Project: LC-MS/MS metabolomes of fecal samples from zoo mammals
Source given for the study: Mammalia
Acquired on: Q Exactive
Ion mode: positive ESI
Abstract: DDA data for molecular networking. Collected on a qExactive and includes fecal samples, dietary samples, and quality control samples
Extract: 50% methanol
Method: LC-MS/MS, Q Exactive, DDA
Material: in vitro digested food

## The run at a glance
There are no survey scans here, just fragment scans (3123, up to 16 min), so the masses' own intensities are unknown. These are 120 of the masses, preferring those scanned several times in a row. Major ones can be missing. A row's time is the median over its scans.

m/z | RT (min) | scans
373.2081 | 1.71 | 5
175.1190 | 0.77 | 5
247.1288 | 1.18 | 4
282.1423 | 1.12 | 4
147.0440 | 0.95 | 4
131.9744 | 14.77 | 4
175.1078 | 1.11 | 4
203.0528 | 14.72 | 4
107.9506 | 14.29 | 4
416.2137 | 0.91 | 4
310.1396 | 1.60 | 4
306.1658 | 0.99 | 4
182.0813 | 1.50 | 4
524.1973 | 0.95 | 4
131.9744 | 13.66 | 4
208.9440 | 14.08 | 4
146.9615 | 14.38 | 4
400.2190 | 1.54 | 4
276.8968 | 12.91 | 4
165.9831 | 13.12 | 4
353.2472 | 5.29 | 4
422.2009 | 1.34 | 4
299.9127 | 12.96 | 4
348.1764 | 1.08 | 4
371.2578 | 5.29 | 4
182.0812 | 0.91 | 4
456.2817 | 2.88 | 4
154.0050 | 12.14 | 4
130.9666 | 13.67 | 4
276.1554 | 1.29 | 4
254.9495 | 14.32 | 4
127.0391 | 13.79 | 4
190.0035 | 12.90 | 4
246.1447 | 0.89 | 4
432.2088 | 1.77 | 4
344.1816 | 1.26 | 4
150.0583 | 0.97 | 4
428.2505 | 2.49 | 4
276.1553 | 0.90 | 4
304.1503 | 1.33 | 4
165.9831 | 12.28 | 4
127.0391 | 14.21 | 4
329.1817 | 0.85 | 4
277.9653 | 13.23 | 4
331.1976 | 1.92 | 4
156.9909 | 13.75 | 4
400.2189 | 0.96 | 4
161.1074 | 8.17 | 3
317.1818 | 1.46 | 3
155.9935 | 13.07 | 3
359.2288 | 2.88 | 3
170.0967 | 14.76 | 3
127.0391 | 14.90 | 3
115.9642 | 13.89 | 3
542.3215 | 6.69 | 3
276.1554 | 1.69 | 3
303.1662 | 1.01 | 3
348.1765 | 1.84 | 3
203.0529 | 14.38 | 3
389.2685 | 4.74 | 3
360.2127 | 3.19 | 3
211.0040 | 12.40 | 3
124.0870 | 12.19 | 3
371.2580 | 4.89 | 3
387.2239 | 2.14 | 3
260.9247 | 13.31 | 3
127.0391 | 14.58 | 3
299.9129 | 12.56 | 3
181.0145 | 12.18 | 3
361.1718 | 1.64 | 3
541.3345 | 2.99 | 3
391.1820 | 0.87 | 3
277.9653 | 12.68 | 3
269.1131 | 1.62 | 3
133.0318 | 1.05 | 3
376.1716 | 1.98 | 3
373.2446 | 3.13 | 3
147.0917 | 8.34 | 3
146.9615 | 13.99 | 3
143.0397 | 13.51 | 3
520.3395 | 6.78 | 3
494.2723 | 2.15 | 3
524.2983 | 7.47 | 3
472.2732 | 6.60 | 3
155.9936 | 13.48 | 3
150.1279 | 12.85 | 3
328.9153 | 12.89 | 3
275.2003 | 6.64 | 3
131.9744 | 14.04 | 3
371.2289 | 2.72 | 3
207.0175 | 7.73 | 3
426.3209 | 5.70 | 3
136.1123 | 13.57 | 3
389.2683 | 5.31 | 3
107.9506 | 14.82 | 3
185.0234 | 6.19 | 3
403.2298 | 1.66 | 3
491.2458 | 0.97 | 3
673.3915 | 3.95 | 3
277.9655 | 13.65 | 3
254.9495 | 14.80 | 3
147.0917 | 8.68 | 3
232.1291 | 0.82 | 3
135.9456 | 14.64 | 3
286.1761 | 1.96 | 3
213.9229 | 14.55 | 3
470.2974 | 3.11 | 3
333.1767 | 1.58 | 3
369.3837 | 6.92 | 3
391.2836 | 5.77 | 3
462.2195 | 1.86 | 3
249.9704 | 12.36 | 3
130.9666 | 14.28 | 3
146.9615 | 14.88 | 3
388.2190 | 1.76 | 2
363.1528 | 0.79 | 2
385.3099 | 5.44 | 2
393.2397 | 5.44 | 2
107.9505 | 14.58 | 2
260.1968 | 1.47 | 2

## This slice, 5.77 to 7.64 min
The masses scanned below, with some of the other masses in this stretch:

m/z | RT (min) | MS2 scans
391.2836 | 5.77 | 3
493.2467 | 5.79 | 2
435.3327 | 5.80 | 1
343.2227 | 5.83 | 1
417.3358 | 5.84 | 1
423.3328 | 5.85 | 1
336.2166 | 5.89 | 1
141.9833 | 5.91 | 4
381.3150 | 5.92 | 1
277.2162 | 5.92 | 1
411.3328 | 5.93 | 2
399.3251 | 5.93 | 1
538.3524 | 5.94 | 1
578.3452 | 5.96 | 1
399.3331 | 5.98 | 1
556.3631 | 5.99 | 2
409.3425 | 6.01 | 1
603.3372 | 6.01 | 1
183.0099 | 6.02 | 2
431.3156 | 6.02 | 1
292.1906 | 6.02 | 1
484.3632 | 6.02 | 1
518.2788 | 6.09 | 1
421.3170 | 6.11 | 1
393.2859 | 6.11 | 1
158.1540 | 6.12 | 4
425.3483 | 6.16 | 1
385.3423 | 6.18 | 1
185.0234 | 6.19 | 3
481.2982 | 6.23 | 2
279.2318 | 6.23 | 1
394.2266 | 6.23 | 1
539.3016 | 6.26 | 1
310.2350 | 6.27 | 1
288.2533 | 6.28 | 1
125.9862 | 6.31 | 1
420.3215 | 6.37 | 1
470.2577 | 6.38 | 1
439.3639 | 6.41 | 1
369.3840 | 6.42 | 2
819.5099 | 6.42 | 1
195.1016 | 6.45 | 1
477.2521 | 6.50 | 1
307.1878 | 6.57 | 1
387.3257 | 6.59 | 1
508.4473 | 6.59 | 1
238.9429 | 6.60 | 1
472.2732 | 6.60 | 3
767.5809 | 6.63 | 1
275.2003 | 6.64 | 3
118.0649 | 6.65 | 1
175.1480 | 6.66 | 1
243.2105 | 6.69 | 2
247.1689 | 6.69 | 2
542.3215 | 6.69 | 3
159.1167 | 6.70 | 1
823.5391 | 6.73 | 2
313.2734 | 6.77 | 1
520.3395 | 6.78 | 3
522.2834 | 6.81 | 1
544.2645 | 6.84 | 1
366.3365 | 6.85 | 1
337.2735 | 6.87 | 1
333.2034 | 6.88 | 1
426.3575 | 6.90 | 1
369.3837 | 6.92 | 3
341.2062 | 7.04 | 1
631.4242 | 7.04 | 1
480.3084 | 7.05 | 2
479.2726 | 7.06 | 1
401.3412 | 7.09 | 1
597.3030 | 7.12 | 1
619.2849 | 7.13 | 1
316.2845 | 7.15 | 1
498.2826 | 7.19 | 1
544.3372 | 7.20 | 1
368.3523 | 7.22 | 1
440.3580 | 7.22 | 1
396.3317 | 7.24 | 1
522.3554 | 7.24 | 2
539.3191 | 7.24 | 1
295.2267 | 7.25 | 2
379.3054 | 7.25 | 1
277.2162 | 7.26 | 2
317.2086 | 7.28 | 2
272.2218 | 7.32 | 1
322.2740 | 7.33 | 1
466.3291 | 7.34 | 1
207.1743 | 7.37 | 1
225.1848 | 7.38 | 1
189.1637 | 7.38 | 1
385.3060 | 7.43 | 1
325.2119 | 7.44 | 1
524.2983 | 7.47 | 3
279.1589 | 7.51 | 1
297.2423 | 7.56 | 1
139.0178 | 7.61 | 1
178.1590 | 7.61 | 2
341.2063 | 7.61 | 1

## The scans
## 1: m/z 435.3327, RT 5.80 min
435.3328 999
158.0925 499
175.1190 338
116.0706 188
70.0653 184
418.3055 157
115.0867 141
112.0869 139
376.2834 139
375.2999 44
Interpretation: C24H43N4O3+; most likely C24H42N4O3 as [M+H]+. No structure assigned.
Peak assignments:
  70.0653 = C4H8N+
  112.0869 = C5H10N3+
  115.0867 = C5H11N2O+
  116.0706 = C5H10NO2+
  158.0925 = C6H12N3O2+
  175.1190 = C6H15N4O2+
  375.2999 = C23H39N2O2+ (loss of CH4N2O)
  418.3055 = C24H40N3O3+ (loss of NH3)
  435.3328 = C24H43N4O3+ precursor

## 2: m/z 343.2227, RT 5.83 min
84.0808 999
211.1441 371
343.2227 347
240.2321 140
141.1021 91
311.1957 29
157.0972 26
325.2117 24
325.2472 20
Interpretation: C17H31N2O5+; most likely C17H30N2O5 as [M+H]+. No structure assigned.
Peak assignments:
  84.0808 = C5H10N+
  141.1021 = C7H13N2O+
  211.1441 = C11H19N2O2+
  240.2321 = C15H30NO+
  343.2227 = C17H31N2O5+ precursor

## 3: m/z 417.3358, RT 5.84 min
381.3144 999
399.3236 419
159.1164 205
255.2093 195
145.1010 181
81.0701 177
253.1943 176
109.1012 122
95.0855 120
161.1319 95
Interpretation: C27H45O3+; most likely C27H48O5 as [M+H-2H2O]+. No structure assigned. Likely class: Steroids and steroid derivatives.
Possible structures for C27H48O5 [M+H-2H2O]+ (probability):
  6% CC(CO)CC(O)CC(C)C1CCC2C3C(O)CC4CC(O)CCC4(C)C3CC(O)C12C
  5% Latimerol, CC(CCCC(CO)CO)C1CCC2C3C(O)CC4CC(O)CCC4(C)C3CC(O)C12C
  4% 5beta-Bufol, CC(CCCC(C)(O)CO)C1CCC2C3C(O)CC4CC(O)CCC4(C)C3CC(O)C12C
  85% something else
Peak assignments:
  81.0701 = C6H9+
  95.0855 = C7H11+
  109.1012 = C8H13+
  145.1010 = C11H13+
  159.1164 = C12H15+
  161.1319 = C12H17+
  381.3144 = C27H41O+ (loss of 2 H2O)

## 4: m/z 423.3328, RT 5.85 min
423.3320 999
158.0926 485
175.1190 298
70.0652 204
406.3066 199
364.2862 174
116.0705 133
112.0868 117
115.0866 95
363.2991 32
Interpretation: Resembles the [M+H]+ spectrum of a known compound (CCCCCCCCCCCCCCCCC(=O)NC(CCCNC(=N)N)C(=O)O, m/z 427.3643); the precursor differs by -H4. (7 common, 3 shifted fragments) Ion C23H43N4O3+, neutral C23H42N4O3. Suggests four fewer hydrogens (two more double bonds or rings). The formula is firmer than the structure.
Peak assignments:
  70.0652 = C4H8N+
  112.0868 = C5H10N3+
  115.0866 = C5H11N2O+
  116.0705 = C5H10NO2+
  158.0926 = C6H12N3O2+
  175.1190 = C6H15N4O2+
  406.3066 = C23H40N3O3+ (loss of NH3)
  423.3320 = C23H43N4O3+ precursor

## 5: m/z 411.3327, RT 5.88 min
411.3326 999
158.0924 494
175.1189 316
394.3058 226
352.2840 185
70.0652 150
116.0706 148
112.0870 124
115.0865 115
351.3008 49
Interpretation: A weak lead: FA 16:1 amide of arginine, C22H42N4O3, [M+H]+.
Peak assignments:
  70.0652 = C4H8N+
  112.0870 = C5H10N3+
  115.0865 = C5H11N2O+
  116.0706 = C5H10NO2+
  158.0924 = C6H12N3O2+
  175.1189 = C6H15N4O2+
  351.3008 = C21H39N2O2+ (loss of CH4N2O)
  352.2840 = C21H38NO3+ (loss of CH5N3)
  394.3058 = C22H40N3O3+ (loss of NH3)
  411.3326 = C22H43N4O3+ precursor

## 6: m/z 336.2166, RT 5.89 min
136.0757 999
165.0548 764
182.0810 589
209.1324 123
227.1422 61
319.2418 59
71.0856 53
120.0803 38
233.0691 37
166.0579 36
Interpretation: Level 2: C10:0 N-Acyl Tyrosine | C19H29NO4 | [M+H]+ | CCCCCCCCCC(=O)NC(Cc1ccc(O)cc1)C(=O)O. Compound class: Organic acids and derivatives / Carboxylic acids and derivatives.
Peak assignments:
  71.0856 = C5H11+
  120.0803 = C8H10N+ phenylalanine immonium
  136.0757 = C8H10NO+ tyrosine immonium
  165.0548 = C9H9O3+
  182.0810 = C9H12NO3+

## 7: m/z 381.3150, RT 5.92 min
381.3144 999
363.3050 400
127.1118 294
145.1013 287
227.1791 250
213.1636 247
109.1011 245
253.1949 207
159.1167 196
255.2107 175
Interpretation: Composition C27H41O+; not identified further. Likely class: Steroids and steroid derivatives.
Peak assignments:
  109.1011 = C8H13+
  127.1118 = C8H15O+
  145.1013 = C11H13+
  159.1167 = C12H15+
  213.1636 = C16H21+
  227.1791 = C17H23+
  253.1949 = C19H25+
  255.2107 = C19H27+
  363.3050 = C27H39+ (loss of H2O)
  381.3144 = C27H41O+ precursor

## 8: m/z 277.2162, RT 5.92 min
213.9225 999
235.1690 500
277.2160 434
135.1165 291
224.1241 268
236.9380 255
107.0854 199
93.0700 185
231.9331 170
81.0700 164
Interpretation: Composition C18H29O2+; not identified further.

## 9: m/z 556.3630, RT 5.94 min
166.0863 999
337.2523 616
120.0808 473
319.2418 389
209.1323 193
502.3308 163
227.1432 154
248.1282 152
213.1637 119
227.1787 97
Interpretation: Putatively Phe-CA (C33H49NO6, [M+H]+): CC(CCC(=O)NC(Cc1ccccc1)C(=O)O)C1CCC2C3C(O)CC4CC(O)CCC4(C)C3CC(O)C12C.
Peak assignments:
  120.0808 = C8H10N+ phenylalanine immonium
  166.0863 = C9H12NO2+
  209.1323 = C16H17+
  213.1637 = C16H21+
  227.1432 = C16H19O+
  227.1787 = C17H23+
  248.1282 = C14H18NO3+
  319.2418 = C24H31+
  337.2523 = C24H33O+
  502.3308 = C33H44NO3+ (loss of 3 H2O)

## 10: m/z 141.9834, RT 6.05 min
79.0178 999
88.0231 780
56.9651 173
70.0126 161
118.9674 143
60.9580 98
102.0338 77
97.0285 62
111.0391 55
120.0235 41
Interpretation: Reads as inorganic or metal-containing ion. A better scan would help confirm this.

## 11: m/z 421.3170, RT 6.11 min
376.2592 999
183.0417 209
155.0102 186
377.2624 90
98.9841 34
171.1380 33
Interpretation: Precursor loses C2H7N to 376.2592. Tentative formulas, best first: C23H41N4O3+ 0.10. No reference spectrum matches.

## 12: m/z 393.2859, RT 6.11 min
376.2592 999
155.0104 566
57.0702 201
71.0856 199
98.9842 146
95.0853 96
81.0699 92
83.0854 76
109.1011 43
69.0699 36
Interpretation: Best ion formula, uncertain: C21H37N4O3+. Another ion of the same compound would help confirm this.
Peak assignments:
  57.0702 = C4H9+
  71.0856 = C5H11+
  81.0699 = C6H9+
  83.0854 = C6H11+
  95.0853 = C7H11+
  109.1011 = C8H13+
  376.2592 = C21H34N3O3+ (loss of NH3)

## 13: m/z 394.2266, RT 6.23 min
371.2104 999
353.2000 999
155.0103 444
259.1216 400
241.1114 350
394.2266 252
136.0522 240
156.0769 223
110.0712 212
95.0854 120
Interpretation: By mass alone: 156.0769 C6H10N3O2+, 110.0712 C5H8N3+, 95.0854 C7H11+. No confident formula. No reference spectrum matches.

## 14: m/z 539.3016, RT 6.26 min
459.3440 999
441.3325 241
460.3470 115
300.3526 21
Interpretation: C27H48NaO7S+; most likely C27H48O7S as [M+Na]+. No structure assigned. Likely class: Steroids and steroid derivatives.
Peak assignments:
  441.3325 = C27H46NaO3+ (loss of H2O4S)
  459.3440 = C27H48NaO4+ (loss of SO3)

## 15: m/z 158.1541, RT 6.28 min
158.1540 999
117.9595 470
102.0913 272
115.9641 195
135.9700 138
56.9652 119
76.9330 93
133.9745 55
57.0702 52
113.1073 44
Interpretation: Best ion formula, uncertain: C9H20NO+. The call may need more than this one scan.

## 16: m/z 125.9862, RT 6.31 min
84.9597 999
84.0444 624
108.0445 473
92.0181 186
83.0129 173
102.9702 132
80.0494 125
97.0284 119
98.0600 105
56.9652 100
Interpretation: Reads as inorganic or metal-containing ion. A better scan would help confirm this.

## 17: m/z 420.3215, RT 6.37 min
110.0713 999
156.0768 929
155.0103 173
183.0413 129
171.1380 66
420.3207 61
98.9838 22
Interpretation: A weak lead: FA 18:1 amide of histidine, C24H41N3O3, [M+H]+.
Peak assignments:
  110.0713 = C5H8N3+
  156.0768 = C6H10N3O2+
  171.1380 = C10H19O2+
  420.3207 = C24H42N3O3+ precursor

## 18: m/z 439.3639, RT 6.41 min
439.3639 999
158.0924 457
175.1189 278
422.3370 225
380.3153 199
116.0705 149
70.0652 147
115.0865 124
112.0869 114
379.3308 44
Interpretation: A weak lead: FA 18:1 amide of arginine, C24H46N4O3, [M+H]+.
Peak assignments:
  70.0652 = C4H8N+
  112.0869 = C5H10N3+
  115.0865 = C5H11N2O+
  116.0705 = C5H10NO2+
  158.0924 = C6H12N3O2+
  175.1189 = C6H15N4O2+
  379.3308 = C23H43N2O2+ (loss of CH4N2O)
  380.3153 = C23H42NO3+ (loss of CH5N3)
  422.3370 = C24H44N3O3+ (loss of NH3)
  439.3639 = C24H47N4O3+ precursor

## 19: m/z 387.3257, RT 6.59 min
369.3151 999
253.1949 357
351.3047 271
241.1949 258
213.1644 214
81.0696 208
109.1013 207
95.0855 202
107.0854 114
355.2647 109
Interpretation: C26H43O2+; most likely C26H46O4 as [M+H-2H2O]+. No structure assigned.
Possible structures (probability):
  15% CCC(O)CCC(C)C1CCC2C3C(O)CC4CC(O)CCC4(C)C3CC(O)C12C as [M+H-2H2O]+
  15% CC(CCC(C)(C)O)C1CCC2C3C(O)CC4CC(O)CCC4(C)C3CC(O)C12C as [M+H-2H2O]+
  7% C=C(C)CCC(C)C1CCC2C3C(O)CC4CC(O)CCC4(C)C3CC(O)C12C as [M+H-H2O]+
  63% something else
Peak assignments:
  81.0696 = C6H9+
  95.0855 = C7H11+
  107.0854 = C8H11+
  109.1013 = C8H13+
  213.1644 = C16H21+
  241.1949 = C18H25+
  351.3047 = C26H39+ (loss of 2 H2O)
  369.3151 = C26H41O+ (loss of H2O)

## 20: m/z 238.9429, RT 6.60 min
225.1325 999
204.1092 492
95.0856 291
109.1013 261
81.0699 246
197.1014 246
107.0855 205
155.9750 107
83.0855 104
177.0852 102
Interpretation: No confident formula. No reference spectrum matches.

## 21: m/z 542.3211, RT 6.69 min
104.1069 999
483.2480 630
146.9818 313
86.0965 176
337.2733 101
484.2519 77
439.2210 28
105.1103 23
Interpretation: C26H50NNaO7P+; most likely C26H50NO7P as [M+Na]+. No structure assigned.
Peak assignments:
  86.0965 = C5H12N+
  104.1069 = C5H14NO+
  146.9818 = C2H5NaO4P+
  337.2733 = C21H37O3+
  483.2480 = C23H41NaO7P+ (loss of C3H9N)

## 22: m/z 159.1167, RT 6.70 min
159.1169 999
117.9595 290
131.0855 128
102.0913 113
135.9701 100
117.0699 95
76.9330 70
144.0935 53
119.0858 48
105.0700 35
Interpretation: Composition C12H15+; not identified further. A better scan would help confirm this.

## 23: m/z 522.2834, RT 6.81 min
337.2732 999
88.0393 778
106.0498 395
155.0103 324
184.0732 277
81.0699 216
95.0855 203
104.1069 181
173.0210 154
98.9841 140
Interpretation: A weak lead: LPS 18:2, C24H44NO9P, [M+H]+.
Peak assignments:
  81.0699 = C6H9+
  88.0393 = C3H6NO2+
  95.0855 = C7H11+
  98.9841 = H4O4P+
  104.1069 = C5H14NO+
  106.0498 = C3H8NO3+
  155.0103 = C3H8O5P+
  173.0210 = C3H10O6P+
  184.0732 = C5H15NO4P+
  337.2732 = C21H37O3+

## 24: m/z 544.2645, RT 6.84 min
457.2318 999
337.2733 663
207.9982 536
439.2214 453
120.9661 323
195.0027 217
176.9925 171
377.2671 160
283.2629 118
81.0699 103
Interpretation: Appears at about the same time as scan 23, and together they fit one molecule, C24H44NO9P, as [M+H]+ there and [M+Na]+ here. Probably LPS 18:2, C24H44NO9P, as [M+Na]+.
Peak assignments:
  81.0699 = C6H9+
  176.9925 = C3H7NaO5P+
  195.0027 = C3H9NaO6P+
  207.9982 = C3H8NNaO6P+
  283.2629 = C18H35O2+
  337.2733 = C21H37O3+
  377.2671 = C21H38NaO4+
  439.2214 = C21H37NaO6P+
  457.2318 = C21H39NaO7P+ (loss of C3H5NO2)

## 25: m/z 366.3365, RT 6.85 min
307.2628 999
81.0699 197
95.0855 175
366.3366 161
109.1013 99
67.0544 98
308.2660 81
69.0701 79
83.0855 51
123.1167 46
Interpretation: A weak lead: FA 18:2 ester of choline, C23H44NO2, [M]+.
Peak assignments:
  67.0544 = C5H7+
  69.0701 = C5H9+
  81.0699 = C6H9+
  83.0855 = C6H11+
  95.0855 = C7H11+
  109.1013 = C8H13+
  123.1167 = C9H15+
  307.2628 = C20H35O2+ (loss of C3H9N)
  366.3366 = C23H44NO2+ precursor

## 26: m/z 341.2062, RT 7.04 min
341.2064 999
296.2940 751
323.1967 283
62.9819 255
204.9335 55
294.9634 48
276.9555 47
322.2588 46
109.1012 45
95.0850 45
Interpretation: Precursor loses H2O to 323.1967. By mass alone: 109.1012 C8H13+, 95.0850 C7H11+. No confident formula. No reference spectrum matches.

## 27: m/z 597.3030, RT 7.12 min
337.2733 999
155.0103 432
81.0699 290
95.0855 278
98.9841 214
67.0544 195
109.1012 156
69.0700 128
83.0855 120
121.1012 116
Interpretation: A weak lead: LPI 18:2, C27H49O12P, [M+H]+.
Peak assignments:
  67.0544 = C5H7+
  69.0700 = C5H9+
  81.0699 = C6H9+
  83.0855 = C6H11+
  95.0855 = C7H11+
  98.9841 = H4O4P+
  109.1012 = C8H13+
  121.1012 = C9H13+
  155.0103 = C3H8O5P+
  337.2733 = C21H37O3+

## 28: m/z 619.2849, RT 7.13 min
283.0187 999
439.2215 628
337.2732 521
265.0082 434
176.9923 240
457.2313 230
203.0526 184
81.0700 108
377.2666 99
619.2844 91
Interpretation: Elutes with scan 27, and together they fit one molecule, C27H49O12P, as [M+H]+ there and [M+Na]+ here. A weak lead: LPI 18:2, C27H49O12P, [M+Na]+.
Peak assignments:
  81.0700 = C6H9+
  176.9923 = C3H7NaO5P+
  203.0526 = C6H12NaO6+
  265.0082 = C6H11NaO8P+
  283.0187 = C6H13NaO9P+
  337.2732 = C21H37O3+
  377.2666 = C21H38NaO4+
  439.2215 = C21H37NaO6P+
  457.2313 = C21H39NaO7P+
  619.2844 = C27H49NaO12P+ precursor

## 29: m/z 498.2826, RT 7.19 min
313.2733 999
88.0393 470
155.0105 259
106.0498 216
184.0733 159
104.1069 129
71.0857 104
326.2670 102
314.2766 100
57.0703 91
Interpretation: A weak lead: LPS 16:0, C22H44NO9P, [M+H]+.
Peak assignments:
  57.0703 = C4H9+
  71.0857 = C5H11+
  88.0393 = C3H6NO2+
  104.1069 = C5H14NO+
  106.0498 = C3H8NO3+
  155.0105 = C3H8O5P+
  184.0733 = C5H15NO4P+
  313.2733 = C19H37O3+

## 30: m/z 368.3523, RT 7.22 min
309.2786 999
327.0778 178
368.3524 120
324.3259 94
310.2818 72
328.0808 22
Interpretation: C23H46NO2+; most likely C23H46NO2 as [M]+. No structure assigned.
Peak assignments:
  309.2786 = C20H37O2+ (loss of C3H9N)
  324.3259 = C21H42NO+ (loss of C2H4O)
  368.3524 = C23H46NO2+ precursor

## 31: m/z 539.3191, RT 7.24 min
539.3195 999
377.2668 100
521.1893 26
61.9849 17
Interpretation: Best ion formula, uncertain: C27H48NaO9+.
Peak assignments:
  377.2668 = C21H38NaO4+
  539.3195 = C27H48NaO9+ precursor

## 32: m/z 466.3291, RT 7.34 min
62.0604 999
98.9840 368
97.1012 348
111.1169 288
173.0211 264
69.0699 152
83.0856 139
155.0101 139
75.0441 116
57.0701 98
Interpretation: C23H49NO6P+; most likely C23H48NO6P as [M+H]+. No structure assigned. Likely class: Glycerophospholipids.
Peak assignments:
  57.0701 = C4H9+
  62.0604 = C2H8NO+
  69.0699 = C5H9+
  75.0441 = C3H7O2+
  83.0856 = C6H11+
  97.1012 = C7H13+
  98.9840 = H4O4P+
  111.1169 = C8H15+
  155.0101 = C3H8O5P+
  173.0211 = C3H10O6P+

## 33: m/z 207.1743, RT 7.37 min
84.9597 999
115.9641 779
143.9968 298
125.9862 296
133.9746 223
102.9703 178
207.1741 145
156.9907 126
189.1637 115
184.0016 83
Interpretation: Composition C14H23O+; not identified further. Another ion of the same compound would help confirm this. Much of the strong signal is not assigned to this ion.

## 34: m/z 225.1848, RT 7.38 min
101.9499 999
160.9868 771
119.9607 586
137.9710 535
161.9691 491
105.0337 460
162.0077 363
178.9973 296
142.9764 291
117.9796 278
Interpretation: Best ion formula, uncertain: C14H25O2+. Much of the strong signal is not assigned to this ion.

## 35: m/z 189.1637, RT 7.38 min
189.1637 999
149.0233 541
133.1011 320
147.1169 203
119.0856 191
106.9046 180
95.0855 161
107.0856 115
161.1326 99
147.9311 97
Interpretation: Composition C14H21+; not identified further.
Possible structures for C14H22O [M+H-H2O]+ (probability):
  9% C=C(C)C1CCC2(C)CCC(O)C=C2C1
  3% CC1(O)CCC2C=CCC3C(C21)C3(C)C (in silico)
  3% CC1=CC2(C=CC(C)O2)C(C(C)C)CC1
  85% something else
Peak assignments:
  95.0855 = C7H11+ (loss of C7H10)
  107.0856 = C8H11+ (loss of C6H10)
  119.0856 = C9H11+ (loss of C5H10)
  133.1011 = C10H13+ (loss of C4H8)
  147.1169 = C11H15+ (loss of C3H6)
  161.1326 = C12H17+ (loss of C2H4)
  189.1637 = C14H21+ precursor

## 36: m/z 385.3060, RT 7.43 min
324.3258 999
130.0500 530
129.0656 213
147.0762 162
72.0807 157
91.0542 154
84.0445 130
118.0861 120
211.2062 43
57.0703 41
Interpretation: Best ion formula, uncertain: C21H41N2O4+. Likely class: Carboxylic acids and derivatives.
Peak assignments:
  57.0703 = C4H9+
  72.0807 = C4H10N+
  84.0445 = C4H6NO+
  91.0542 = C7H7+
  118.0861 = C5H12NO2+
  129.0656 = C5H9N2O2+
  130.0500 = C5H8NO3+
  147.0762 = C5H11N2O3+
  211.2062 = C14H27O+

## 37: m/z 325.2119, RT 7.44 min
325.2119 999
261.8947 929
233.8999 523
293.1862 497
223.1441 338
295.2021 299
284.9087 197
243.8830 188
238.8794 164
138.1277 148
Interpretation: Precursor loses CH2O to 295.2021, CH4O to 293.1862. By mass alone: 138.1277 C9H16N+. No confident formula. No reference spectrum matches.

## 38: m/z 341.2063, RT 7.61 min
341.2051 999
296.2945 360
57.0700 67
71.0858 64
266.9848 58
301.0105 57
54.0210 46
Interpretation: By mass alone: 71.0858 C5H11+, 57.0700 C4H9+. No confident formula. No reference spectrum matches.

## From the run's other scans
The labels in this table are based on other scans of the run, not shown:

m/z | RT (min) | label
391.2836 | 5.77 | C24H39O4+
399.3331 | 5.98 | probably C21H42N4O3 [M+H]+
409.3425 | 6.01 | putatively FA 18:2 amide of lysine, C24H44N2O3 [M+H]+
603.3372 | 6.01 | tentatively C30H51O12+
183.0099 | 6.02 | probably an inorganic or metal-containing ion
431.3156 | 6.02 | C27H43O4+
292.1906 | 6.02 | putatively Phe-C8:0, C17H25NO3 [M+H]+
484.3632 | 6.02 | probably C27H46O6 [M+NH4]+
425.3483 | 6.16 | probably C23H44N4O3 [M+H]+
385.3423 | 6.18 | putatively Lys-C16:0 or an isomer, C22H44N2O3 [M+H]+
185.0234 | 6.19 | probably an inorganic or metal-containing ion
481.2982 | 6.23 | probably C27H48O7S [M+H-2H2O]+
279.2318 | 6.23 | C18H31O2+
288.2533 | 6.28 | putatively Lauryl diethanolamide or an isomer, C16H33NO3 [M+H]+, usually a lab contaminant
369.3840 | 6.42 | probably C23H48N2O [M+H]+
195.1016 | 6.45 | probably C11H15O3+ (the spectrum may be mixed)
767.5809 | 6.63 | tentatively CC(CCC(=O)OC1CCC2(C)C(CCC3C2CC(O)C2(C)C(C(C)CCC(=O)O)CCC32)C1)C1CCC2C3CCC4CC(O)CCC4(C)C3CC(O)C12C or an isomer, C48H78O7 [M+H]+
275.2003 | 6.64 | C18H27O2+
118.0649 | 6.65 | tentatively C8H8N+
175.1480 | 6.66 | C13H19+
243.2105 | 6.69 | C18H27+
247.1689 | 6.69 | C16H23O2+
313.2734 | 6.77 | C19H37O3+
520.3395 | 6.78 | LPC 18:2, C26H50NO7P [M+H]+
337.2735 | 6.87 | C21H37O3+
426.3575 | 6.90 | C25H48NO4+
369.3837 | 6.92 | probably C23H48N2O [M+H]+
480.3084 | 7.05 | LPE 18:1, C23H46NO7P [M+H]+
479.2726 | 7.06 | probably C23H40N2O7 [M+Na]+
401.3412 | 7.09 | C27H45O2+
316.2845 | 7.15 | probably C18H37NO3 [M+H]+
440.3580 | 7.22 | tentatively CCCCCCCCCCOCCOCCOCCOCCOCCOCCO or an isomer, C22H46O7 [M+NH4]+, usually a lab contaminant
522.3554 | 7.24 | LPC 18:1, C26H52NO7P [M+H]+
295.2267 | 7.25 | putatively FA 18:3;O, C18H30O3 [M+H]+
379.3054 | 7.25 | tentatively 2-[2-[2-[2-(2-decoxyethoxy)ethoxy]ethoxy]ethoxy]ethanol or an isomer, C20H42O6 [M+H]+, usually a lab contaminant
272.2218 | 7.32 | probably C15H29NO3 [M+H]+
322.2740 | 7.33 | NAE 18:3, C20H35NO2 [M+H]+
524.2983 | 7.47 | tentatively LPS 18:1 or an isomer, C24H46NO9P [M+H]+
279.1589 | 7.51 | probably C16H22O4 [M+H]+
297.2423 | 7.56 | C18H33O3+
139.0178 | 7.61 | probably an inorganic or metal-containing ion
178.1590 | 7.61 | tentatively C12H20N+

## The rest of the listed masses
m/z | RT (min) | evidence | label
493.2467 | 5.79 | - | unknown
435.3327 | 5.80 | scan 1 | probably C24H42N4O3 [M+H]+
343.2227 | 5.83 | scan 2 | probably C17H30N2O5 [M+H]+
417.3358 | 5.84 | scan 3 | probably C27H48O5 [M+H-2H2O]+
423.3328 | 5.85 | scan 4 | probably C23H42N4O3 [M+H]+
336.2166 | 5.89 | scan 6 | putatively C10:0 N-Acyl Tyrosine, C19H29NO4 [M+H]+
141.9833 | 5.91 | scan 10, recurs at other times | probably an inorganic or metal-containing ion (perhaps background, or a peak's tail)
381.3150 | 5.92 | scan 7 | C27H41O+
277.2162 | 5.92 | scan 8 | probably C18H29O2+
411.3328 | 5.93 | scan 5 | tentatively FA 16:1 amide of arginine, C22H42N4O3 [M+H]+
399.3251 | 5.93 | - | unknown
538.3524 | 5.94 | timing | probably [M+H-H2O]+ of the molecule that gives 556.3631 (putatively Phe-CA)
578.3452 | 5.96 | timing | probably [M+Na]+ of the molecule that gives 556.3631 (putatively Phe-CA)
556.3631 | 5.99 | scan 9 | putatively Phe-CA, C33H49NO6 [M+H]+
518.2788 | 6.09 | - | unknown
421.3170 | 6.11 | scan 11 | unknown
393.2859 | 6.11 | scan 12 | tentatively C21H37N4O3+
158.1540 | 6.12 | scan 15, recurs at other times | tentatively C9H20NO+ (perhaps background, or a peak's tail)
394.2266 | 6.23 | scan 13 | unknown
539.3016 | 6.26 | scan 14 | probably C27H48O7S [M+Na]+
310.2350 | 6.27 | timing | probably [M+Na]+ of the molecule that gives 288.2533 (putatively Lauryl diethanolamide or an isomer), usually a lab contaminant
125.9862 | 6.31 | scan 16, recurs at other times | probably an inorganic or metal-containing ion (perhaps background, or a peak's tail)
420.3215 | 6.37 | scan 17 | tentatively FA 18:1 amide of histidine, C24H41N3O3 [M+H]+
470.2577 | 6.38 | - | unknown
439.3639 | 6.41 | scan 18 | tentatively FA 18:1 amide of arginine, C24H46N4O3 [M+H]+
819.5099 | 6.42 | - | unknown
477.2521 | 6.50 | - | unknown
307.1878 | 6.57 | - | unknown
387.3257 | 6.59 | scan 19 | probably C26H46O4 [M+H-2H2O]+
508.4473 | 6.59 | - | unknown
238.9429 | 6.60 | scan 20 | unknown
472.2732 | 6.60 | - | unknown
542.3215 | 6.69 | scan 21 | probably C26H50NO7P [M+Na]+
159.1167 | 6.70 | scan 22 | probably C12H15+
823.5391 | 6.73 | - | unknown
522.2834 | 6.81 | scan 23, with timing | probably [M+H]+ of the molecule that gives 544.2645 (likely LPS 18:2)
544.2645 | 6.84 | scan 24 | likely LPS 18:2, C24H44NO9P [M+Na]+
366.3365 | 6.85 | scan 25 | tentatively FA 18:2 ester of choline, C23H44NO2 [M]+
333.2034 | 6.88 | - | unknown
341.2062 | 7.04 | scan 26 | unknown
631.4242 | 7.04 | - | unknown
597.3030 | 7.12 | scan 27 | tentatively LPI 18:2, C27H49O12P [M+H]+
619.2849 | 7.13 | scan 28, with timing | probably [M+Na]+ of the molecule that gives 597.3030 (tentatively LPI 18:2)
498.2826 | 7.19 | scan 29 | tentatively LPS 16:0, C22H44NO9P [M+H]+
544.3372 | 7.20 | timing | probably [M+Na]+ of the molecule that gives 522.3554 (LPC 18:1)
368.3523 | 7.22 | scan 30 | probably C23H46NO2 [M]+
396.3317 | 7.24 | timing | probably [M+NH4]+ of the molecule that gives 379.3054 (C20H42O6), usually a lab contaminant
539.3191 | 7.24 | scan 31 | tentatively C27H48NaO9+
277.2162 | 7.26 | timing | probably [M+H-H2O]+ of the molecule that gives 295.2267 (putatively FA 18:3;O)
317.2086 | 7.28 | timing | probably [M+Na]+ of the molecule that gives 295.2267 (putatively FA 18:3;O)
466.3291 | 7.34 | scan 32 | probably C23H48NO6P [M+H]+
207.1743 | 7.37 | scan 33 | probably C14H23O+ (the spectrum may be mixed)
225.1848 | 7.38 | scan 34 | tentatively C14H25O2+ (the spectrum may be mixed)
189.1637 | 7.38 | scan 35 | C14H21+
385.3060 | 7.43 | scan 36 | tentatively C21H41N2O4+
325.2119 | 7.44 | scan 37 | unknown
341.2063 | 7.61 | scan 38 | unknown

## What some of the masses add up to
- At 5.99 min, 3 masses probably come from one molecule, putatively Phe-CA (C33H49NO6): 556.3631 [M+H]+, 578.3452 [M+Na]+ and 538.3524 [M+H-H2O]+.
- At 6.28 min, 2 masses probably come from one molecule, putatively Lauryl diethanolamide or an isomer (C16H33NO3), usually a lab contaminant: 288.2533 [M+H]+ and 310.2350 [M+Na]+.
- At 6.84 min, 2 masses probably come from one molecule, likely LPS 18:2 (C24H44NO9P): 544.2645 [M+Na]+ and 522.2834 [M+H]+.
- At 7.12 min, 2 masses probably come from one molecule, tentatively LPI 18:2 (C27H49O12P): 597.3030 [M+H]+ and 619.2849 [M+Na]+.
- At 7.24 min, 2 masses probably come from one molecule, LPC 18:1 (C26H52NO7P): 522.3554 [M+H]+ and 544.3372 [M+Na]+.
- At 7.25 min, 3 masses probably come from one molecule, putatively FA 18:3;O (C18H30O3): 295.2267 [M+H]+, 317.2086 [M+Na]+ and 277.2162 [M+H-H2O]+.
- At 7.25 min, 2 masses probably come from one molecule, tentatively 2-[2-[2-[2-(2-decoxyethoxy)ethoxy]ethoxy]ethoxy]ethanol or an isomer (C20H42O6), usually a lab contaminant: 379.3054 [M+H]+ and 396.3317 [M+NH4]+.